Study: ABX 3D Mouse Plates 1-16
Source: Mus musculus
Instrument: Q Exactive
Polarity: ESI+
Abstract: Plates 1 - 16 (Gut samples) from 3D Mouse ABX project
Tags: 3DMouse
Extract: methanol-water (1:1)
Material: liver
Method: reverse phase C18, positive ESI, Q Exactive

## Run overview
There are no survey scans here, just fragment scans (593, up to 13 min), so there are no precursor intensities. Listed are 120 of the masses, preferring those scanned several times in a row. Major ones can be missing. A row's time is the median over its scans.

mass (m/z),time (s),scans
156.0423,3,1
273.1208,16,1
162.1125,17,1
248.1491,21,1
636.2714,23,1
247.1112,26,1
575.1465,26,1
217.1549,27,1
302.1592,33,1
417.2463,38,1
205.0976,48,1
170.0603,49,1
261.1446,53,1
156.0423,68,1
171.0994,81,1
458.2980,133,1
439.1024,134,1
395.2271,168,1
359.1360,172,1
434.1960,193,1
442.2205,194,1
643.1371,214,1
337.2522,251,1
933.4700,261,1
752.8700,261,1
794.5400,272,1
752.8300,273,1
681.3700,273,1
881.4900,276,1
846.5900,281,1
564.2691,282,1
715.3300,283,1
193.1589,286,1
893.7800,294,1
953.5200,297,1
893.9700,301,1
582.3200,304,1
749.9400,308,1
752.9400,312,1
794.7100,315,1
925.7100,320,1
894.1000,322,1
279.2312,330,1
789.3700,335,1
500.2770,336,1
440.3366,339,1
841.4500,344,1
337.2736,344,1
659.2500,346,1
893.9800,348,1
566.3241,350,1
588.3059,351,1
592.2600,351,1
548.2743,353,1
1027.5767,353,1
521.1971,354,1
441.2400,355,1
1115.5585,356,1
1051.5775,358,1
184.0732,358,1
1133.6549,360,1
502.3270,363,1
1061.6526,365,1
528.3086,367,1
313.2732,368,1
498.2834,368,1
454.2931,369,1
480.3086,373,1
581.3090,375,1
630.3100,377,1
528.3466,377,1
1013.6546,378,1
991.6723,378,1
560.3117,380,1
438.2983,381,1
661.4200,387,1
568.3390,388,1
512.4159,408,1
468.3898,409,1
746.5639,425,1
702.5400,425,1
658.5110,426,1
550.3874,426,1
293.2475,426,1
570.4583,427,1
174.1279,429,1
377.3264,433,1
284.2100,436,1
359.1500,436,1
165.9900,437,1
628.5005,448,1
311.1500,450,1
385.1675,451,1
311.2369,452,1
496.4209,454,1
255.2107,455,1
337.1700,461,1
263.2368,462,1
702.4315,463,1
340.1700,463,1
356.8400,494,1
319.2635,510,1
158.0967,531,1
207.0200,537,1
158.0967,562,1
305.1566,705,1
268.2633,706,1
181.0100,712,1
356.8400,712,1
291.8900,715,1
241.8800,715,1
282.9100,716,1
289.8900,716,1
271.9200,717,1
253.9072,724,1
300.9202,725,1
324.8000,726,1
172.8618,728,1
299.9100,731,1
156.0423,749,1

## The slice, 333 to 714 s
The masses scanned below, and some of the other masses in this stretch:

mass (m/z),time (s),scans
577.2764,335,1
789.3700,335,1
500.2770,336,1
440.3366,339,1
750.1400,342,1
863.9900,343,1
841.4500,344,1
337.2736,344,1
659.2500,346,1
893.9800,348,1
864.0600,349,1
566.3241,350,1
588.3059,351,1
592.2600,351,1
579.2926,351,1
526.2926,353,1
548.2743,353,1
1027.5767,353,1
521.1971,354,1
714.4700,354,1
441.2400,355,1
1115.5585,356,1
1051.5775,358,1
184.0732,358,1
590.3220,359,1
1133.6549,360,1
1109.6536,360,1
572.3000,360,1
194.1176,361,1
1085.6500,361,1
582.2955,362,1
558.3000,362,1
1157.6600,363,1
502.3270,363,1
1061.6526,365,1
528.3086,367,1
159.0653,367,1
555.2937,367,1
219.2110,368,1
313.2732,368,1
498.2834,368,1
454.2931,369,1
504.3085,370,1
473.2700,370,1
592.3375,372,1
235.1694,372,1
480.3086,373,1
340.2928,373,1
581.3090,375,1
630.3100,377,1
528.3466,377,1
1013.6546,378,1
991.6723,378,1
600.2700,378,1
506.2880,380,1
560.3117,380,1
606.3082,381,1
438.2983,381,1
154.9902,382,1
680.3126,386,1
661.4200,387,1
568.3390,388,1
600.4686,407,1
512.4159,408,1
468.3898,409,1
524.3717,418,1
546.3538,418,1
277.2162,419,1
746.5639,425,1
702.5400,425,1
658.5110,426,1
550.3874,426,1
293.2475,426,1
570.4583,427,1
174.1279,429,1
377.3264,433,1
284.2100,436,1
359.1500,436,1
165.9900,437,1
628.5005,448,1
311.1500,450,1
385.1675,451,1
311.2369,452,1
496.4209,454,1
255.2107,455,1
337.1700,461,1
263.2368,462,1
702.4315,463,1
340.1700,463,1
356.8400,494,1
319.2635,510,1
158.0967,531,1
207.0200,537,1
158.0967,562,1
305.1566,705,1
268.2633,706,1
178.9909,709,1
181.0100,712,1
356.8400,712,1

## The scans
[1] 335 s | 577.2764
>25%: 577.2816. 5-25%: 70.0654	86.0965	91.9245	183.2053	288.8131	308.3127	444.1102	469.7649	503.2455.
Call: Fragments with one fitting formula: 86.0965 C5H12N+, 70.0654 C4H8N+. Often a marker: 86.0965 (leucine or isoleucine immonium), 70.0654 (proline immonium); isomers are possible.

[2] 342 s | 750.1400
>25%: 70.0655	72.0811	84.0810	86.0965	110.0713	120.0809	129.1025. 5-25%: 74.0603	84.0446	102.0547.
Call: Fragments with one fitting formula: 129.1025 C6H13N2O+, 120.0809 C8H10N+, 110.0713 C5H8N3+, 102.0547 C4H8NO2+, 86.0965 C5H12N+, 84.0810 C5H10N+, 84.0446 C4H6NO+, 74.0603 C3H8NO+, 72.0811 C4H10N+, 70.0655 C4H8N+. Often a marker: 120.0809 (phenylalanine immonium), 110.0713 (histidine immonium), 86.0965 (leucine or isoleucine immonium); isomers are possible.

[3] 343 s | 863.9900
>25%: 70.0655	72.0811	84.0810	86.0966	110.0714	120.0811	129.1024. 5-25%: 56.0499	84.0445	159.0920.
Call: Fragments with one fitting formula: 159.0920 C10H11N2+, 129.1024 C6H13N2O+, 120.0811 C8H10N+, 110.0714 C5H8N3+, 86.0966 C5H12N+, 84.0810 C5H10N+, 84.0445 C4H6NO+, 72.0811 C4H10N+, 70.0655 C4H8N+, 56.0499 C3H6N+. Often a marker: 120.0811 (phenylalanine immonium), 110.0714 (histidine immonium), 86.0966 (leucine or isoleucine immonium); isomers are possible.

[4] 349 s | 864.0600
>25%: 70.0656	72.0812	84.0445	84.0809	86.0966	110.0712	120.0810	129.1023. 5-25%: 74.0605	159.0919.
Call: Fragments with one fitting formula: 159.0919 C10H11N2+, 129.1023 C6H13N2O+, 120.0810 C8H10N+, 110.0712 C5H8N3+, 86.0966 C5H12N+, 84.0809 C5H10N+, 84.0445 C4H6NO+, 74.0605 C3H8NO+, 72.0812 C4H10N+, 70.0656 C4H8N+. Often a marker: 120.0810 (phenylalanine immonium), 110.0712 (histidine immonium), 86.0966 (leucine or isoleucine immonium); isomers are possible.

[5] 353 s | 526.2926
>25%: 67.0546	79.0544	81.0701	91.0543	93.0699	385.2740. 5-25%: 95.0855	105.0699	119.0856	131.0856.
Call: LPE 22:6, C27H44NO7P, [M+H]+; lysophosphatidylethanolamine by its class-specific fragments. The chain is known only by its carbons and double bonds.
Annotated peaks:
- m/z 67.0546 C5H7+
- m/z 79.0544 C6H7+
- m/z 81.0701 C6H9+
- m/z 91.0543 C7H7+
- m/z 93.0699 C7H9+
- m/z 95.0855 C7H11+
- m/z 105.0699 C8H9+
- m/z 119.0856 C9H11+
- m/z 131.0856 C10H11+
- m/z 385.2740 C25H37O3+

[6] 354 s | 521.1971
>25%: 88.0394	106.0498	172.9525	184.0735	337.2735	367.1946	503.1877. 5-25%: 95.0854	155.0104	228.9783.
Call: Losses from the precursor: H2O to 503.1877. Fragments with one fitting formula: 106.0498 C3H8NO3+, 95.0854 C7H11+, 88.0394 C3H6NO2+.

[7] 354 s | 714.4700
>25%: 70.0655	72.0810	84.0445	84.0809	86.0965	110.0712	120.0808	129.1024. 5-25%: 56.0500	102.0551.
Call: Fragments with one fitting formula: 129.1024 C6H13N2O+, 120.0808 C8H10N+, 110.0712 C5H8N3+, 102.0551 C4H8NO2+, 86.0965 C5H12N+, 84.0809 C5H10N+, 84.0445 C4H6NO+, 72.0810 C4H10N+, 70.0655 C4H8N+, 56.0500 C3H6N+. Often a marker: 120.0808 (phenylalanine immonium), 110.0712 (histidine immonium), 86.0965 (leucine or isoleucine immonium); isomers are possible.

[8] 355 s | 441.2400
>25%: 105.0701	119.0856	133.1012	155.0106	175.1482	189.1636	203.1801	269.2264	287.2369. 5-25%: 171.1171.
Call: Formula candidates: C23H38O6P+, score 0.52. If right, neutral C23H37O6P, [M+H]+. Assuming C23H38O6P+: fragments: 287.2369 C20H31O+, 269.2264 C20H29+, 203.1801 C15H23+, 189.1636 C14H21+, 175.1482 C13H19+, 171.1171 C13H15+, 155.0106 C3H8O5P+, 133.1012 C10H13+, 119.0856 C9H11+, 105.0701 C8H9+.

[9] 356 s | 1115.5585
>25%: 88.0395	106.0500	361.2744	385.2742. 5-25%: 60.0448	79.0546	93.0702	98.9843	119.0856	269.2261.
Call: Fragments with one fitting formula: 119.0856 C9H11+, 106.0500 C3H8NO3+, 93.0702 C7H9+, 88.0395 C3H6NO2+, 79.0546 C6H7+, 60.0448 C2H6NO+.

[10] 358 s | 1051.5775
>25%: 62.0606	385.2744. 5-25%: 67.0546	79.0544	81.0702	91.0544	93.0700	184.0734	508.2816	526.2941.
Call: Elutes with scan 5, and together they fit one molecule, C27H44NO7P, as [M+H]+ there and [2M+H]+ here. So this ion is probably C54H89N2O14P2+.
Annotated peaks:
- m/z 62.0606 C2H8NO+
- m/z 67.0546 C5H7+
- m/z 79.0544 C6H7+
- m/z 81.0702 C6H9+
- m/z 91.0544 C7H7+
- m/z 93.0700 C7H9+
- m/z 184.0734 C5H15NO4P+

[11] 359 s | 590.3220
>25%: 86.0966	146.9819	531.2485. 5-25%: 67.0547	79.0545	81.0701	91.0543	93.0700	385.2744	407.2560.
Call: A weak lead: LPC 22:6, C30H50NO7P, [M+Na]+. (p = 0.60).
Annotated peaks:
- m/z 67.0547 C5H7+
- m/z 79.0545 C6H7+
- m/z 81.0701 C6H9+
- m/z 86.0966 C5H12N+
- m/z 91.0543 C7H7+
- m/z 93.0700 C7H9+
- m/z 146.9819 C2H5NaO4P+
- m/z 385.2744 C25H37O3+
- m/z 531.2485 C27H41NaO7P+ (C3H9N lost)

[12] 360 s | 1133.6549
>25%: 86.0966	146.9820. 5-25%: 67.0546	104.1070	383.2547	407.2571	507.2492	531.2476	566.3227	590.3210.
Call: Fragments with one fitting formula: 104.1070 C5H14NO+, 86.0966 C5H12N+, 67.0546 C5H7+. Often a marker: 86.0966 (leucine or isoleucine immonium); isomers are possible.

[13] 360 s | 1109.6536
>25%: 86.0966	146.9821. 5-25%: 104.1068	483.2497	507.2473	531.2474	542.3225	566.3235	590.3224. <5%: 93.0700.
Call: Best ion formula, uncertain: C56H100N2NaO14P2+. (p = 0.85). Likely class: Glycerophospholipids.
Annotated peaks:
- m/z 86.0966 C5H12N+
- m/z 93.0700 C7H9+
- m/z 104.1068 C5H14NO+
- m/z 146.9821 C2H5NaO4P+

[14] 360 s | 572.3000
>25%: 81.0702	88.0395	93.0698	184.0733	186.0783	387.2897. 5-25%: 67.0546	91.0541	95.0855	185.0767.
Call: A weak lead: LPS 22:5, C28H46NO9P, [M+H]+. (p = 0.63).
Annotated peaks:
- m/z 67.0546 C5H7+
- m/z 81.0702 C6H9+
- m/z 88.0395 C3H6NO2+
- m/z 91.0541 C7H7+
- m/z 93.0698 C7H9+
- m/z 95.0855 C7H11+
- m/z 184.0733 C5H15NO4P+
- m/z 387.2897 C25H39O3+

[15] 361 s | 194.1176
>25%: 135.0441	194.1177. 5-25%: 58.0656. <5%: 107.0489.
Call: Tentatively (4-carboxyphenyl)methyl-trimethylazanium, C[N+](C)(C)Cc1ccc(C(=O)O)cc1 (C11H16NO2, [M]+). (p = 0.58).
Annotated peaks:
- m/z 58.0656 C3H8N+
- m/z 107.0489 C7H7O+ (C4H9NO lost)
- m/z 135.0441 C8H7O2+ (C3H9N lost)
- m/z 194.1177 C11H16NO2+ precursor
Chance of each structure for C11H16NO2 [M]+:
- 0.58 (4-carboxyphenyl)methyl-trimethylazanium, C[N+](C)(C)Cc1ccc(C(=O)O)cc1
- 0.06 (3-carboxyphenyl)methyl-trimethylazanium, C[N+](C)(C)Cc1cccc(C(=O)O)c1
- 0.36 none of these

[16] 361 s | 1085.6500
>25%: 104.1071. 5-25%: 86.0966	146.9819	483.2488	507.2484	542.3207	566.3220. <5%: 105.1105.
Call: Best ion formula, uncertain: C54H100N2NaO14P2+. (p = 0.64).
Annotated peaks:
- m/z 86.0966 C5H12N+
- m/z 104.1071 C5H14NO+
- m/z 146.9819 C2H5NaO4P+

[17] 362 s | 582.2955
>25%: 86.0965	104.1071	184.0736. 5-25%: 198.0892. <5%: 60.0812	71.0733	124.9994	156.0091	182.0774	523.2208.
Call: Probably LPC 20:4, C28H50NO7P, as [M+K]+. A better scan would help confirm this. (p = 0.75).
Annotated peaks:
- m/z 60.0812 C3H10N+
- m/z 86.0965 C5H12N+
- m/z 104.1071 C5H14NO+
- m/z 523.2208 C25H41KO7P+ (C3H9N lost)

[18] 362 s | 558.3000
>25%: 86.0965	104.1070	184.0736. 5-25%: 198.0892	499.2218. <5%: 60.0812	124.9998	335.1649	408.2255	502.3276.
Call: Fragments with one fitting formula: 104.1070 C5H14NO+, 86.0965 C5H12N+. Often a marker: 104.1070 (choline); isomers are possible.

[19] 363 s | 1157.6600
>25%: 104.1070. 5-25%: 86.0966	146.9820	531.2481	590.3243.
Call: Probably LPC 22:6, C30H50NO7P, as [2M+Na]+. This ion alone may not settle the call. (p = 0.77).
Annotated peaks:
- m/z 86.0966 C5H12N+
- m/z 104.1070 C5H14NO+
- m/z 146.9820 C2H5NaO4P+

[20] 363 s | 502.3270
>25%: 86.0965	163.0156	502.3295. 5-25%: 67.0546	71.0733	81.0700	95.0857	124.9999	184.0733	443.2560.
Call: Likely formula C26H48NO6P ([M+H]+, ion C26H49NO6P+). (p = 0.73). Likely class: Glycerophospholipids.
Annotated peaks:
- m/z 67.0546 C5H7+
- m/z 81.0700 C6H9+
- m/z 86.0965 C5H12N+
- m/z 95.0857 C7H11+
- m/z 124.9999 C2H6O4P+
- m/z 163.0156 C5H8O4P+
- m/z 184.0733 C5H15NO4P+
- m/z 443.2560 C23H40O6P+ (C3H9N lost)
- m/z 502.3295 C26H49NO6P+ precursor

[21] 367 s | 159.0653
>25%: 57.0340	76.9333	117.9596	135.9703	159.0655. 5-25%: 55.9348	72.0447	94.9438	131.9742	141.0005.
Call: Best ion formula, uncertain: C7H11O4+. A better scan would help confirm this.

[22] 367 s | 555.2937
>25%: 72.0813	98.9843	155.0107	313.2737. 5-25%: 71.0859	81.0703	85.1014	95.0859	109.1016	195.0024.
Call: Probably LPI 16:0, C25H49O12P, as [M+H-H2O]+. A better scan would help confirm this. (p = 0.76).
Annotated peaks:
- m/z 71.0859 C5H11+
- m/z 81.0703 C6H9+
- m/z 85.1014 C6H13+
- m/z 95.0859 C7H11+
- m/z 98.9843 H4O4P+
- m/z 109.1016 C8H13+
- m/z 155.0107 C3H8O5P+
- m/z 313.2737 C19H37O3+

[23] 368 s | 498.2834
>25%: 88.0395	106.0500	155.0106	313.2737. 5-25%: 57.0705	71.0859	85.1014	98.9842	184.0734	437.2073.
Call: A weak lead: LPS 16:0, C22H44NO9P, [M+H]+. (p = 0.60).
Annotated peaks:
- m/z 57.0705 C4H9+
- m/z 71.0859 C5H11+
- m/z 85.1014 C6H13+
- m/z 88.0395 C3H6NO2+
- m/z 98.9842 H4O4P+
- m/z 106.0500 C3H8NO3+
- m/z 155.0106 C3H8O5P+
- m/z 184.0734 C5H15NO4P+
- m/z 313.2737 C19H37O3+

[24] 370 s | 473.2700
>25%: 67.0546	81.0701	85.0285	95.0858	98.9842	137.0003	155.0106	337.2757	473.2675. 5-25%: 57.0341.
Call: Fragments with one fitting formula: 95.0858 C7H11+, 85.0285 C4H5O2+, 81.0701 C6H9+, 67.0546 C5H7+, 57.0341 C3H5O+.

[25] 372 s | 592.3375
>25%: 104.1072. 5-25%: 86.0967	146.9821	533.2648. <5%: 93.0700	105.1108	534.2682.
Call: A weak lead: LPC 22:5, C30H52NO7P, [M+Na]+. (p = 0.57).
Annotated peaks:
- m/z 86.0967 C5H12N+
- m/z 104.1072 C5H14NO+
- m/z 146.9821 C2H5NaO4P+
- m/z 533.2648 C27H43NaO7P+ (C3H9N lost)

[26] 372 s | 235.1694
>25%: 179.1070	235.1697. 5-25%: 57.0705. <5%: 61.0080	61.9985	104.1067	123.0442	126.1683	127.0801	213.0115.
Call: [M+H]+ of C15H22O2, probably 3,5-Ditert-butyl-4-hydroxybenzaldehyde, CC(C)(C)c1cc(C=O)cc(C(C)(C)C)c1O. (p = 0.88).
Annotated peaks:
- m/z 57.0705 C4H9+
- m/z 123.0442 C7H7O2+
- m/z 179.1070 C11H15O2+ (C4H8 lost)
- m/z 235.1697 C15H23O2+ precursor
Chance of each structure for C15H22O2 [M+H]+:
- 0.88 3,5-Ditert-butyl-4-hydroxybenzaldehyde, CC(C)(C)c1cc(C=O)cc(C(C)(C)C)c1O
- 0.06 3,5-Di-tert-butylsalicylaldehyde, CC(C)(C)c1cc(C=O)c(O)c(C(C)(C)C)c1
- 0.06 none of these

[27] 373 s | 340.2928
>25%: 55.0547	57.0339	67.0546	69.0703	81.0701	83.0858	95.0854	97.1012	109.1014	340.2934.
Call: Fragments with one fitting formula: 109.1014 C8H13+, 97.1012 C7H13+, 95.0854 C7H11+, 83.0858 C6H11+, 81.0701 C6H9+, 69.0703 C5H9+, 67.0546 C5H7+, 57.0339 C3H5O+, 55.0547 C4H7+.

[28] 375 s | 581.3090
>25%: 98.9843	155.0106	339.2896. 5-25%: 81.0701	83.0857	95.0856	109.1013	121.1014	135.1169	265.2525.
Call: A weak lead: LPI 18:1, C27H51O12P, [M+H-H2O]+. (p = 0.55).
Annotated peaks:
- m/z 81.0701 C6H9+
- m/z 83.0857 C6H11+
- m/z 95.0856 C7H11+
- m/z 98.9843 H4O4P+
- m/z 109.1013 C8H13+
- m/z 121.1014 C9H13+
- m/z 135.1169 C10H15+
- m/z 155.0106 C3H8O5P+
- m/z 265.2525 C18H33O+
- m/z 339.2896 C21H39O3+

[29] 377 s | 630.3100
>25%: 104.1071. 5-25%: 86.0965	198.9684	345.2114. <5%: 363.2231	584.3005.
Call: Fragments with one fitting formula: 104.1071 C5H14NO+, 86.0965 C5H12N+. Often a marker: 104.1071 (choline); isomers are possible.

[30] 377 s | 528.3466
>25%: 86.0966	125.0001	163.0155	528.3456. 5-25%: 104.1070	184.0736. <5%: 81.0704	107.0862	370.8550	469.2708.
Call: Best ion formula, uncertain: C28H51NO6P+. (p = 0.85). Likely class: Glycerophospholipids.
Annotated peaks:
- m/z 81.0704 C6H9+
- m/z 86.0966 C5H12N+
- m/z 104.1070 C5H14NO+
- m/z 107.0862 C8H11+
- m/z 125.0001 C2H6O4P+
- m/z 163.0155 C5H8O4P+
- m/z 184.0736 C5H15NO4P+
- m/z 469.2708 C25H42O6P+ (C3H9N lost)
- m/z 528.3456 C28H51NO6P+ precursor

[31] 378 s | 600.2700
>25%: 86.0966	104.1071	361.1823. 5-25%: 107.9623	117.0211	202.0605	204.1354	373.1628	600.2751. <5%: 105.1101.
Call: Formula candidates: C34H38N3O7+, score 0.10. Fragments with one fitting formula: 104.1071 C5H14NO+, 86.0966 C5H12N+. Often a marker: 104.1071 (choline), 86.0966 (leucine or isoleucine immonium); isomers are possible.

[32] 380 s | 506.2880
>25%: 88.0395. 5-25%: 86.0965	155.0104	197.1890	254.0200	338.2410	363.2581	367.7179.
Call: Best ion formula, uncertain: C24H45NO8P+. This ion alone may not settle the call. (p = 0.67).
Annotated peaks:
- m/z 86.0965 C5H12N+
- m/z 88.0395 C3H6NO2+
- m/z 155.0104 C3H8O5P+

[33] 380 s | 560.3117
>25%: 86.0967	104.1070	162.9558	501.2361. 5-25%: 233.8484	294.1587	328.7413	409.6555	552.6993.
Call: Likely formula C26H52NO7P ([M+K]+, ion C26H52KNO7P+). (p = 0.91). Likely class: Glycerophospholipids.
Annotated peaks:
- m/z 86.0967 C5H12N+
- m/z 104.1070 C5H14NO+
- m/z 162.9558 C2H5KO4P+

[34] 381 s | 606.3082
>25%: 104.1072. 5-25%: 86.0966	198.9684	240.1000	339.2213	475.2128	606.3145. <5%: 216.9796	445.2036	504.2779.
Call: Fragments with one fitting formula: 104.1072 C5H14NO+, 86.0966 C5H12N+. Often a marker: 104.1072 (choline), 86.0966 (leucine or isoleucine immonium); isomers are possible.

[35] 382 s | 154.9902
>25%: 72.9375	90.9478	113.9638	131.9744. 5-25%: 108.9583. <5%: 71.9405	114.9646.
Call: Likely inorganic or metal-containing ion. (p = 0.80)

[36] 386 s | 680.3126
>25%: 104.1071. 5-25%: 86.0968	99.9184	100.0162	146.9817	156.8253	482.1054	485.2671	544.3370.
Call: Fragments with one fitting formula: 104.1071 C5H14NO+, 86.0968 C5H12N+. Often a marker: 104.1071 (choline); isomers are possible.

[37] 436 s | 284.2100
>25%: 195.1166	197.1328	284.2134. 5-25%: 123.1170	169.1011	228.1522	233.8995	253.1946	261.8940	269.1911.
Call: Fragments with one fitting formula: 123.1170 C9H15+.

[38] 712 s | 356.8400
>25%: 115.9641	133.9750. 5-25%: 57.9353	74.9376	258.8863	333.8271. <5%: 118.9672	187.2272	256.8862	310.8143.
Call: Likely inorganic or metal-containing ion. (p = 0.80)

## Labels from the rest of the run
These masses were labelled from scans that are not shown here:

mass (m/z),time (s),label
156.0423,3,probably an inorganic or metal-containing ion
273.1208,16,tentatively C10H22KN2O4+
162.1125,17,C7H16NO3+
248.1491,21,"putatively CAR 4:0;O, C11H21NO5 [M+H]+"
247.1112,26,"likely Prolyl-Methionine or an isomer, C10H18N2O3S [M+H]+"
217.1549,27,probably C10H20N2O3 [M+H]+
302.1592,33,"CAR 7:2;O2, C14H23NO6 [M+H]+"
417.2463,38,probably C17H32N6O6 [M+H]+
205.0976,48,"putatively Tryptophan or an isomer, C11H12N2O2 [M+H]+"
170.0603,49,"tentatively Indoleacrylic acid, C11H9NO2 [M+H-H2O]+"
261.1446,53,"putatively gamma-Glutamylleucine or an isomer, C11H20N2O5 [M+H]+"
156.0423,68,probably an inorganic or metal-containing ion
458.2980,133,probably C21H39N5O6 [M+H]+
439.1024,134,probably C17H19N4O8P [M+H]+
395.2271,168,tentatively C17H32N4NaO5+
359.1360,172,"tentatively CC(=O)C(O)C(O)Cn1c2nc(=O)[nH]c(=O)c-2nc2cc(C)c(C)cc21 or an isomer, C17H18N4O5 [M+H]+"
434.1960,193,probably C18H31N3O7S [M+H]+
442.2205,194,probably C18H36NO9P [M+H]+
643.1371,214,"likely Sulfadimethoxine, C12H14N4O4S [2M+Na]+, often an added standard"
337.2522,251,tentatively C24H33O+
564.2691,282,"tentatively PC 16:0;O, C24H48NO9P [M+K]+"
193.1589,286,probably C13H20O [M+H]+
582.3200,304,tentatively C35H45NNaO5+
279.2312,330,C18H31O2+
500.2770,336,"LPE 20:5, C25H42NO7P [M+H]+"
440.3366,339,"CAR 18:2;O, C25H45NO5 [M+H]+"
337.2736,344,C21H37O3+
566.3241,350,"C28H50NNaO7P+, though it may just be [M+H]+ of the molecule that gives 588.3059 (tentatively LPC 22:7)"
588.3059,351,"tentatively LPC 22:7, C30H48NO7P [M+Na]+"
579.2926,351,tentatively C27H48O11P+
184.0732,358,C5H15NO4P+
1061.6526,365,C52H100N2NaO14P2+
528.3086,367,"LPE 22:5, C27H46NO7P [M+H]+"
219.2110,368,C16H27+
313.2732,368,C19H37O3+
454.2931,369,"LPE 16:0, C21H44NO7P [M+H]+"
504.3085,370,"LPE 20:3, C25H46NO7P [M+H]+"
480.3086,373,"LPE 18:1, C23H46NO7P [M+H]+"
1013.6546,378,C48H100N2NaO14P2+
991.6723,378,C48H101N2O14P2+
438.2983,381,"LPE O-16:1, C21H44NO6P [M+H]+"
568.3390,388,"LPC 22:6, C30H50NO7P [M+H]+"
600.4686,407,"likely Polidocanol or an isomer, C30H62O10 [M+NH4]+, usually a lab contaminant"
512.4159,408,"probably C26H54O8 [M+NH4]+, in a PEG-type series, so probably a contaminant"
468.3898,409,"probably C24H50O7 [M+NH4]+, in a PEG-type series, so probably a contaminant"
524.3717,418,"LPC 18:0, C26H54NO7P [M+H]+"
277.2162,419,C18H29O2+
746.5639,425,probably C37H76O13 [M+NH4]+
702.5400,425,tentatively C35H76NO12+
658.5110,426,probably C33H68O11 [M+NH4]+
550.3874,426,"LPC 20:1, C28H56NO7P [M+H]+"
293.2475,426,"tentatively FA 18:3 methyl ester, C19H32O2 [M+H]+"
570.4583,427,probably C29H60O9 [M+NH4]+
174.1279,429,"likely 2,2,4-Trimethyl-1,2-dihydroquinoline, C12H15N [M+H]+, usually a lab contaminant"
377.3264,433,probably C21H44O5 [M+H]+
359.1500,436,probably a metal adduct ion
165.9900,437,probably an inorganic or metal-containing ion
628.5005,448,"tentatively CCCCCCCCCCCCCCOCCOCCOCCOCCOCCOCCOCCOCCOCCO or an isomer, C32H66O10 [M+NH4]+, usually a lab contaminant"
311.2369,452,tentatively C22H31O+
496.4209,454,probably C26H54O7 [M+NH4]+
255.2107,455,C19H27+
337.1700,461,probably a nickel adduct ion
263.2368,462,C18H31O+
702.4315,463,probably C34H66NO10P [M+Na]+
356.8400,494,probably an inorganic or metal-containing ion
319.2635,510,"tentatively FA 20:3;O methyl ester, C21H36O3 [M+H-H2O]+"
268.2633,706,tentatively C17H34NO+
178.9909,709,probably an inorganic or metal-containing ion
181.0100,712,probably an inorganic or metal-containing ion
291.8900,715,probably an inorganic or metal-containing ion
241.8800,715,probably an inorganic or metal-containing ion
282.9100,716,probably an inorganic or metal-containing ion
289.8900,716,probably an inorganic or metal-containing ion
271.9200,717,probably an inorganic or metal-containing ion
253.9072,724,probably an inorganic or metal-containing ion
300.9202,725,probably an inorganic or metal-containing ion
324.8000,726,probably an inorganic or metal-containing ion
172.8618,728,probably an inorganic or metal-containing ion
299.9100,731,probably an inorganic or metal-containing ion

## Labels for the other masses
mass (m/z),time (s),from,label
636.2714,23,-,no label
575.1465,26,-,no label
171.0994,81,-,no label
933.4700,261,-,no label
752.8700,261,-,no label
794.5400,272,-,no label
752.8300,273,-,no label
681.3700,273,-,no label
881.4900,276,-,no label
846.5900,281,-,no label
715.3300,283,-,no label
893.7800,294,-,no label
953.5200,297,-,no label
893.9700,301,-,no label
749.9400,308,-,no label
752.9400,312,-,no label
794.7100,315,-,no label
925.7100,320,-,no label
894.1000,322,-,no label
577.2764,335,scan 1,no label
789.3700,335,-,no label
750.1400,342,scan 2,no label
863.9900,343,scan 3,no label
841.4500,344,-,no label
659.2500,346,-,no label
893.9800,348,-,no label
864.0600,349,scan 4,no label
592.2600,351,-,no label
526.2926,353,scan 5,"LPE 22:6, C27H44NO7P [M+H]+"
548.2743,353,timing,probably [M+Na]+ of the molecule that gives 526.2926 (LPE 22:6)
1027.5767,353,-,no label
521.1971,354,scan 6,no label
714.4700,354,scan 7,no label
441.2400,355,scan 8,no label
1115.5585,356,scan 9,no label
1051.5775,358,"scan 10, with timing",probably [2M+H]+ of the molecule that gives 526.2926 (LPE 22:6)
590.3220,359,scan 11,"tentatively LPC 22:6, C30H50NO7P [M+Na]+"
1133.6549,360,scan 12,no label
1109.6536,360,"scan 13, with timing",probably [2M+Na]+ of the molecule that gives 582.2955 (likely LPC 20:4)
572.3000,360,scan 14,"tentatively LPS 22:5, C28H46NO9P [M+H]+"
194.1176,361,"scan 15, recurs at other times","tentatively (4-carboxyphenyl)methyl-trimethylazanium, C11H16NO2 [M]+, usually a lab contaminant (perhaps background, or a peak's tail)"
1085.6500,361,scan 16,tentatively C54H100N2NaO14P2+
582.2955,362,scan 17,"likely LPC 20:4, C28H50NO7P [M+K]+"
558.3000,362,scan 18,no label
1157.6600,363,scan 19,"likely LPC 22:6, C30H50NO7P [2M+Na]+"
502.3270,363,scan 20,probably C26H48NO6P [M+H]+
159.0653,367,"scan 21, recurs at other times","tentatively C7H11O4+ (perhaps background, or a peak's tail)"
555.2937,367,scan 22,"likely LPI 16:0, C25H49O12P [M+H-H2O]+"
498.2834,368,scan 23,"tentatively LPS 16:0, C22H44NO9P [M+H]+"
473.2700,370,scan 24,no label
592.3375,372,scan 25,"tentatively LPC 22:5, C30H52NO7P [M+Na]+"
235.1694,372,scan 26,"likely 3,5-Ditert-butyl-4-hydroxybenzaldehyde, C15H22O2 [M+H]+, usually a lab contaminant"
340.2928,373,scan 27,no label
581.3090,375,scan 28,"tentatively LPI 18:1, C27H51O12P [M+H-H2O]+"
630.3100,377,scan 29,no label
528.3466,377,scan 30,tentatively C28H51NO6P+
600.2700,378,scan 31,no label
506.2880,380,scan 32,tentatively C24H45NO8P+
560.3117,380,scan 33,probably C26H52NO7P [M+K]+
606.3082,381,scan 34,no label
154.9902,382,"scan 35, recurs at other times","probably an inorganic or metal-containing ion (perhaps background, or a peak's tail)"
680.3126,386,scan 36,no label
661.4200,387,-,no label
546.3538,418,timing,probably [M+Na]+ of the molecule that gives 524.3717 (LPC 18:0)
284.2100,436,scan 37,no label
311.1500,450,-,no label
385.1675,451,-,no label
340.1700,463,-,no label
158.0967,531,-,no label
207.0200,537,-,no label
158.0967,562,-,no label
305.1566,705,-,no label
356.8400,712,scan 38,probably an inorganic or metal-containing ion
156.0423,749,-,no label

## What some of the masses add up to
- At 353 s, 3 masses probably come from one molecule, LPE 22:6 (C27H44NO7P): 526.2926 [M+H]+, 548.2743 [M+Na]+ and 1051.5775 [2M+H]+.
- At 362 s, 2 masses probably come from one molecule, likely LPC 20:4 (C28H50NO7P): 582.2955 [M+K]+ and 1109.6536 [2M+Na]+.
- At 418 s, 2 masses probably come from one molecule, LPC 18:0 (C26H54NO7P): 524.3717 [M+H]+ and 546.3538 [M+Na]+.